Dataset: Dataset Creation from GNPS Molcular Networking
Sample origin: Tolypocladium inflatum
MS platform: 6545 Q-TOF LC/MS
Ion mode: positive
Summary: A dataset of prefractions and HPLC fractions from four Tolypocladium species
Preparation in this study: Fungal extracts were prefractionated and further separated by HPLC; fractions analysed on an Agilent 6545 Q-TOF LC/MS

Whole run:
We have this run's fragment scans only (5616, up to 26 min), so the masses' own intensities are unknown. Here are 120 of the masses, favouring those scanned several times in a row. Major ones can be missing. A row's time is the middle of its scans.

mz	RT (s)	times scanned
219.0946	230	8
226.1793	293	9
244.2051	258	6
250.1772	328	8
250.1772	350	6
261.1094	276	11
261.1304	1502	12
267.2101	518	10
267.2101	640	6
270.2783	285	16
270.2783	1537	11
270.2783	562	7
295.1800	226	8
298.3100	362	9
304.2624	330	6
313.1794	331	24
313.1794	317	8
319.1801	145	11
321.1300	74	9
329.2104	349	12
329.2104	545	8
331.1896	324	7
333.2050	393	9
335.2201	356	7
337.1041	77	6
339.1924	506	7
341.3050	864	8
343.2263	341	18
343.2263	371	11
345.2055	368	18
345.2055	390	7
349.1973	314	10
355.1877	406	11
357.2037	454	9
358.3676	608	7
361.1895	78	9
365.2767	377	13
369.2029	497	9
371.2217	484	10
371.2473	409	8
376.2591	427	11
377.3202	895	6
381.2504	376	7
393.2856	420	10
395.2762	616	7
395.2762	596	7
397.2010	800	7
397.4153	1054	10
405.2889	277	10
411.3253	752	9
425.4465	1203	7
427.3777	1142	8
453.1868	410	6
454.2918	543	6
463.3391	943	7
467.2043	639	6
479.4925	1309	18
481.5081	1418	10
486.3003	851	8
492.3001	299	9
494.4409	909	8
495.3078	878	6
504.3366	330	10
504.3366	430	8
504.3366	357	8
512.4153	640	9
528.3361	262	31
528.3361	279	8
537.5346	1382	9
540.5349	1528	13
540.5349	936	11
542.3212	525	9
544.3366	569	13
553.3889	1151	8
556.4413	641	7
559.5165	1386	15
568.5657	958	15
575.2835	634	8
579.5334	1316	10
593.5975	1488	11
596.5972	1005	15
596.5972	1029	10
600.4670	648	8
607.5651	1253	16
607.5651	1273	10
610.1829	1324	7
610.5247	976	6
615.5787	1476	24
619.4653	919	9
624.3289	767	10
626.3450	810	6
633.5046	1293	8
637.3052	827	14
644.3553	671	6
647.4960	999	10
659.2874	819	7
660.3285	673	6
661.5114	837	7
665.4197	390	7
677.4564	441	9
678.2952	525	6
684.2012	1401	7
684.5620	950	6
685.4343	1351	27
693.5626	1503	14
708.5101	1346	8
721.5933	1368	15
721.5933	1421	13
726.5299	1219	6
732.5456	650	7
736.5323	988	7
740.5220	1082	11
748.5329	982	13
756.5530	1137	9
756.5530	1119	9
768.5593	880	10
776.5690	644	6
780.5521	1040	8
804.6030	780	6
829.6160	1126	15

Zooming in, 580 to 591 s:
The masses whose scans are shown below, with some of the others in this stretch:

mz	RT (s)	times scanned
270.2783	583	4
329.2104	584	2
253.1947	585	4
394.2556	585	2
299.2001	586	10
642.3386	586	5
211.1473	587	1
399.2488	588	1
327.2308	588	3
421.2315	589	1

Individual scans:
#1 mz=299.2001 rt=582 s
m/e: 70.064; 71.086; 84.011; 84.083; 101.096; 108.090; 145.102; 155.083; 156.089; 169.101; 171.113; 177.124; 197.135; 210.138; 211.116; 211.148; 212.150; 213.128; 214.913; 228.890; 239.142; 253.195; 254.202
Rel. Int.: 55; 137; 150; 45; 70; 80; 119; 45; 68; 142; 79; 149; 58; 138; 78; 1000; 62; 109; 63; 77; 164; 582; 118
C20H27O2+; most likely C20H26O2 as [M+H]+. No structure assigned.
Peak assignments:
71.086 = C5H11+
101.096 = C6H13O+ (loss of C14H14O)
145.102 = C11H13+ (loss of C9H14O2)
169.101 = C13H13+ (loss of C7H14O2)
211.148 = C16H19+ (loss of C4H8O2)
213.128 = C15H17O+ (loss of C5H10O)
239.142 = C17H19O+ (loss of C3H8O)
253.195 = C19H25+ (loss of CH2O2)
254.202 = C19H26+•

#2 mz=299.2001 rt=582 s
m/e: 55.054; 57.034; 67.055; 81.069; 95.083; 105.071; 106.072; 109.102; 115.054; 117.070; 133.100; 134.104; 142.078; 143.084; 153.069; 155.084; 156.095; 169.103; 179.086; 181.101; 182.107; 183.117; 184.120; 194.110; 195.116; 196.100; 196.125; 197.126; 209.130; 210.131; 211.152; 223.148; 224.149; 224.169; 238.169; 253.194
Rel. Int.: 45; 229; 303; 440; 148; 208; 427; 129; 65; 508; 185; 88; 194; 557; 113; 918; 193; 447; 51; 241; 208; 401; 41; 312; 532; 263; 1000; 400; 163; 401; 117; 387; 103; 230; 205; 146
Ion formula C20H27O2+; adduct and structure open.

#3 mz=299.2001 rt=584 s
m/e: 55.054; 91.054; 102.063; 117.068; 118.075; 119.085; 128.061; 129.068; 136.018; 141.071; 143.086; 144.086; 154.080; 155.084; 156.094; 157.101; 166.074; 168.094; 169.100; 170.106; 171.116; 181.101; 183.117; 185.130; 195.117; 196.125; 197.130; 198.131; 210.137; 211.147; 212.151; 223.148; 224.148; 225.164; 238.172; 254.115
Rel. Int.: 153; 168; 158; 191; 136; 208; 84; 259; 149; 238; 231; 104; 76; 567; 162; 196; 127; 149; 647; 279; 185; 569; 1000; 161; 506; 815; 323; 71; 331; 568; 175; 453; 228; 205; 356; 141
Ion formula C20H27O2+; adduct and structure open.
Peak assignments:
55.054 = C4H7+
91.054 = C7H7+
119.085 = C9H11+ (loss of C11H16O2)
143.086 = C11H11+ (loss of C9H16O2)
156.094 = C12H12+•
157.101 = C12H13+ (loss of C8H14O2)
171.116 = C13H15+ (loss of C7H12O2)
181.101 = C14H13+ (loss of C6H14O2)
183.117 = C14H15+ (loss of C6H12O2)
195.117 = C15H15+ (loss of C5H12O2)
196.125 = C15H16+•
211.147 = C16H19+ (loss of C4H8O2)
223.148 = C17H19+ (loss of C3H8O2)
225.164 = C17H21+ (loss of C3H6O2)

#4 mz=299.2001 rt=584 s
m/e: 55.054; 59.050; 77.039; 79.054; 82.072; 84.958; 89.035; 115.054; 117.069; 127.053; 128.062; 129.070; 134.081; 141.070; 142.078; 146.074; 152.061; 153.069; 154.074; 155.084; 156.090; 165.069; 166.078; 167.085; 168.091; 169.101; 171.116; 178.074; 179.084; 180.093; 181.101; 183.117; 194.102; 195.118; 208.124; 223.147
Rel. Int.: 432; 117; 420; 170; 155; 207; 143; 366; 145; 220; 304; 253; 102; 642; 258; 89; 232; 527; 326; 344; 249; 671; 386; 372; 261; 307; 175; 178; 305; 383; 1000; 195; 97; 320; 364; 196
Ion formula C20H27O2+; adduct and structure open.
Peak assignments:
55.054 = C4H7+
59.050 = C3H7O+
77.039 = C6H5+
79.054 = C6H7+
115.054 = C9H7+ (loss of C11H20O2)
117.069 = C9H9+ (loss of C11H18O2)
128.062 = C10H8+•
129.070 = C10H9+ (loss of C10H18O2)
141.070 = C11H9+ (loss of C9H18O2)
142.078 = C11H10+•
153.069 = C12H9+ (loss of C8H18O2)
166.078 = C13H10+•
167.085 = C13H11+ (loss of C7H16O2)
169.101 = C13H13+ (loss of C7H14O2)
171.116 = C13H15+ (loss of C7H12O2)
180.093 = C14H12+•
181.101 = C14H13+ (loss of C6H14O2)
183.117 = C14H15+ (loss of C6H12O2)
208.124 = C16H16+•
223.147 = C17H19+ (loss of C3H8O2)

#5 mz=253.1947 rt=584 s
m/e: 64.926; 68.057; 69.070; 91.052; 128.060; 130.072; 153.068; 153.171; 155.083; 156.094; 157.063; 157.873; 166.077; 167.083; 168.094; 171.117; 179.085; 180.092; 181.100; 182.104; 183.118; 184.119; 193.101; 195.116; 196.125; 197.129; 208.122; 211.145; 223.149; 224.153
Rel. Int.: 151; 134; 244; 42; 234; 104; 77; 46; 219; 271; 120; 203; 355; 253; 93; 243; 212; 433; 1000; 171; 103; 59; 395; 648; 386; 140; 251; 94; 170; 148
Best ion formula, uncertain: C19H25+.

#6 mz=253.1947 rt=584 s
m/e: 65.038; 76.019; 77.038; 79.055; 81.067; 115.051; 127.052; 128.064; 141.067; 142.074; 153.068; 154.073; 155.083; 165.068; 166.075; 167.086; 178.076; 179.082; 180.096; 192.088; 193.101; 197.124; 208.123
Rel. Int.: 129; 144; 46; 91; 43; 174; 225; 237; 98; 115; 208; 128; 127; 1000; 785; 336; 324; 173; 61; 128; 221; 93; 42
Best ion formula, uncertain: C19H25+. This scan alone may not settle the call. Much of the strong signal is not assigned to this ion.

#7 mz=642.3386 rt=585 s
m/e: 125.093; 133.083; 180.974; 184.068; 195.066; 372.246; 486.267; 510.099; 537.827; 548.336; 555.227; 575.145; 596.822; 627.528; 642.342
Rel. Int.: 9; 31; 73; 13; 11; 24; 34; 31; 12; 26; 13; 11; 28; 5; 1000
Best ion formula, uncertain: C37H49NNaO7+. This ion alone may not settle the call.

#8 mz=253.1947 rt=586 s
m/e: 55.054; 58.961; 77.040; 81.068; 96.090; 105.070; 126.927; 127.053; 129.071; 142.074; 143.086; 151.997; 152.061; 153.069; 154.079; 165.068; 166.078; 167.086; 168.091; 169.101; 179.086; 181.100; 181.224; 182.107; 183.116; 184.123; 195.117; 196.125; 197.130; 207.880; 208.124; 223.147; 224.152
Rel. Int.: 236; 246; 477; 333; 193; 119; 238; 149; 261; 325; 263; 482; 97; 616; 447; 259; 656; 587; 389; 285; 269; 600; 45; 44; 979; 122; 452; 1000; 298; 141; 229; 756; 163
Best ion formula, uncertain: C19H25+.
Peak assignments:
55.054 = C4H7+ (loss of C15H18)
105.070 = C8H9+ (loss of C11H16)
129.071 = C10H9+ (loss of C9H16)
143.086 = C11H11+ (loss of C8H14)
153.069 = C12H9+ (loss of C7H16)
167.086 = C13H11+ (loss of C6H14)
169.101 = C13H13+ (loss of C6H12)
181.100 = C14H13+ (loss of C5H12)
183.116 = C14H15+ (loss of C5H10)
195.117 = C15H15+ (loss of C4H10)
196.125 = C15H16+•
223.147 = C17H19+ (loss of C2H6)

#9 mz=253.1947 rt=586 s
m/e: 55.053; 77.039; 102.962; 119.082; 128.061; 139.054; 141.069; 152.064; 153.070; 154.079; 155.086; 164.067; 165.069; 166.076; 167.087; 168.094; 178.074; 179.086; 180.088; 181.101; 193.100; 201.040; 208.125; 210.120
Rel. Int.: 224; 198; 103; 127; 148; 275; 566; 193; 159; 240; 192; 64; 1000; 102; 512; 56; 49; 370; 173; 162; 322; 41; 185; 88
Best ion formula, uncertain: C19H25+. This scan alone may not settle the call. Much of the strong signal is not assigned to this ion.

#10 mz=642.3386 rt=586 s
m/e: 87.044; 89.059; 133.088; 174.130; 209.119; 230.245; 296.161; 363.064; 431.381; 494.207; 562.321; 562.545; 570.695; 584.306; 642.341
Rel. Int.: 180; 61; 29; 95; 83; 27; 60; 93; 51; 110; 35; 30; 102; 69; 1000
Best ion formula, uncertain: C37H49NNaO7+. This ion alone may not settle the call.
Peak assignments:
87.044 = C4H7O2+
209.119 = C15H15N+•
296.161 = C17H23NNaO2+
642.341 = C37H49NNaO7+ (precursor)

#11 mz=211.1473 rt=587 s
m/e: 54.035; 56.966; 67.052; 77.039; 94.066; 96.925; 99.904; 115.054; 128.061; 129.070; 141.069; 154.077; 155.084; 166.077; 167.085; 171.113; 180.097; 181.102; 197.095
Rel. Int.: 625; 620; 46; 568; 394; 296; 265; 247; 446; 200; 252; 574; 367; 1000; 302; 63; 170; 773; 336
Best ion formula, uncertain: C16H19+. May be an in-source fragment.

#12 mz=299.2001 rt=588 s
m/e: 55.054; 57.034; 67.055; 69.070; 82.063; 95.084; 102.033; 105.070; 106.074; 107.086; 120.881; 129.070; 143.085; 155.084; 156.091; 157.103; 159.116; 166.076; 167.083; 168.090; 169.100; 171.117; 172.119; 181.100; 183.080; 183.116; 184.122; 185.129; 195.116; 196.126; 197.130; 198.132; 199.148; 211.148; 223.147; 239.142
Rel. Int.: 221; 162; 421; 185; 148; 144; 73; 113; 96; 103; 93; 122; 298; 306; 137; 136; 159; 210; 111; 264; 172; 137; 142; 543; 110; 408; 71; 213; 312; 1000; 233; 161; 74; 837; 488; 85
Ion formula C20H27O2+; adduct and structure open.
Peak assignments:
55.054 = C4H7+
57.034 = C3H5O+
67.055 = C5H7+
69.070 = C5H9+
105.070 = C8H9+ (loss of C12H18O2)
107.086 = C8H11+ (loss of C12H16O2)
129.070 = C10H9+ (loss of C10H18O2)
143.085 = C11H11+ (loss of C9H16O2)
159.116 = C12H15+ (loss of C8H12O2)
171.117 = C13H15+ (loss of C7H12O2)
181.100 = C14H13+ (loss of C6H14O2)
183.080 = C13H11O+ (loss of C7H16O)
183.116 = C14H15+ (loss of C6H12O2)
195.116 = C15H15+ (loss of C5H12O2)
199.148 = C15H19+ (loss of C5H8O2)
211.148 = C16H19+ (loss of C4H8O2)
239.142 = C17H19O+ (loss of C3H8O)

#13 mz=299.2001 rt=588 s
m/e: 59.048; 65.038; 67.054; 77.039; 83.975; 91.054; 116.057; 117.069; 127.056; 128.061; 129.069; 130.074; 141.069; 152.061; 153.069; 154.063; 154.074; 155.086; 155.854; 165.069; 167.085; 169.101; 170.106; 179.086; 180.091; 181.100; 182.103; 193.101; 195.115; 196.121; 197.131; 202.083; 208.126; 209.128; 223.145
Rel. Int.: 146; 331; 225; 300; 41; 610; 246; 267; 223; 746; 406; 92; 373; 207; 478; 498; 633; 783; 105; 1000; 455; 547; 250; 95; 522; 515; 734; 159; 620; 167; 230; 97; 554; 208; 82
Ion formula C20H27O2+; adduct and structure open.

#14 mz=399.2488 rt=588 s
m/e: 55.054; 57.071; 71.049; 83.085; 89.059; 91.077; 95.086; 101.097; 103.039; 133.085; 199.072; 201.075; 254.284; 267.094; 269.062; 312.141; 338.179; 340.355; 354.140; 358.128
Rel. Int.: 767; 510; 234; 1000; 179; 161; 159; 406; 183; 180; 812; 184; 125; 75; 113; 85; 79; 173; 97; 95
[M+H]+ of C18H39O7P, probably Tri(butoxyethyl)phosphate, CCCCOCCOP(=O)(OCCOCCCC)OCCOCCCC. This scan alone may not settle the call.
Peak assignments:
55.054 = C4H7+
57.071 = C4H9+ from *CCCC
71.049 = C4H7O+
83.085 = C6H11+
89.059 = C4H9O2+
95.086 = C7H11+
103.039 = C4H7O3+
133.085 = C6H13O3+
199.072 = C6H16O5P+
Ranked candidates for C18H39O7P [M+H]+:
Tri(butoxyethyl)phosphate, CCCCOCCOP(=O)(OCCOCCCC)OCCOCCCC: 73%
other: 27%

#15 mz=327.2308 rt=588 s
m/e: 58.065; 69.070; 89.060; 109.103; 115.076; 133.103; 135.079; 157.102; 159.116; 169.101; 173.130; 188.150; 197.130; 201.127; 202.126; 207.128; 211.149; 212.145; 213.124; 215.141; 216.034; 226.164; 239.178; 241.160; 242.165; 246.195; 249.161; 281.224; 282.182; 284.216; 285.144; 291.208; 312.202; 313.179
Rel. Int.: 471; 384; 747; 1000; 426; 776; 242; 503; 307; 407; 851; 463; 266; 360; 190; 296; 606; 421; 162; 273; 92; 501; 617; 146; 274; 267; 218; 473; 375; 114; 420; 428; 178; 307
Best ion formula, uncertain: C22H31O2+. This scan alone may not settle the call.

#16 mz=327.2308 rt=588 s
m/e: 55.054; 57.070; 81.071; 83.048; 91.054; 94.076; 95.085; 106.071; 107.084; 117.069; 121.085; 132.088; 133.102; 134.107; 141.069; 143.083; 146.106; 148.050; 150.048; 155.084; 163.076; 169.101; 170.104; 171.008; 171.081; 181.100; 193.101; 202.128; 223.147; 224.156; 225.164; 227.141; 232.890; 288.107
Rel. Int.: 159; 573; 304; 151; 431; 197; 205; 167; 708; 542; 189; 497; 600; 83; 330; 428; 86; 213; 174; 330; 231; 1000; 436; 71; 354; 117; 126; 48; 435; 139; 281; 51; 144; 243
C22H31O2+; most likely C22H30O2 as [M+H]+. No structure assigned.

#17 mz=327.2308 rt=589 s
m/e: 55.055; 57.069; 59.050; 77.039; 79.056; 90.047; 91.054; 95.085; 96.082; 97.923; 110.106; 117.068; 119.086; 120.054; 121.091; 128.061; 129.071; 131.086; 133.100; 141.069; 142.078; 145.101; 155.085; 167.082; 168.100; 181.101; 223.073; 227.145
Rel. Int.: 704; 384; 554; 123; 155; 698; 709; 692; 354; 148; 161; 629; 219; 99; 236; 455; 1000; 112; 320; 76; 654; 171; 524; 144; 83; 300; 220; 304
Ion formula C22H31O2+; adduct and structure open. This scan alone may not settle the call.

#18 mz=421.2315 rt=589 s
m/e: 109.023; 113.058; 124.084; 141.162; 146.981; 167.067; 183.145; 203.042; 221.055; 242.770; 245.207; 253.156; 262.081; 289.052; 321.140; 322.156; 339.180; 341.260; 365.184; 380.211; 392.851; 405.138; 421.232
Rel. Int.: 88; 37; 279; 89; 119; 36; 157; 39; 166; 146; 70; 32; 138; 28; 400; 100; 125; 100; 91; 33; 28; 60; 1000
Comes out with scan 14, and the two masses fit one molecule, C18H39O7P, as [M+H]+ there and [M+Na]+ here. So this ion is probably C18H39NaO7P+.

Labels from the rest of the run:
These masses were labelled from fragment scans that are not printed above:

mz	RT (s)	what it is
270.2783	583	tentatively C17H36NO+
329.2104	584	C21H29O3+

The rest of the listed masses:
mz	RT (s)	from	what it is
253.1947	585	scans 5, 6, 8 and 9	tentatively C19H25+
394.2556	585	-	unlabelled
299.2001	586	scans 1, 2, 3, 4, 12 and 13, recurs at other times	probably C20H26O2 [M+H]+ (perhaps background, or a peak's tail)
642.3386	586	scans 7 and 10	tentatively C37H49NNaO7+
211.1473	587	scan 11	tentatively C16H19+
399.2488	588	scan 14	likely Tri(butoxyethyl)phosphate, C18H39O7P [M+H]+, usually a lab contaminant
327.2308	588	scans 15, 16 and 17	probably C22H30O2 [M+H]+
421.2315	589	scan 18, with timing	probably [M+Na]+ of the molecule that gives 399.2488 (likely Tri(butoxyethyl)phosphate), usually a lab contaminant

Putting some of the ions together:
- At 588 s, 2 masses probably come from one molecule, likely Tri(butoxyethyl)phosphate (C18H39O7P), usually a lab contaminant: 399.2488 [M+H]+ and 421.2315 [M+Na]+.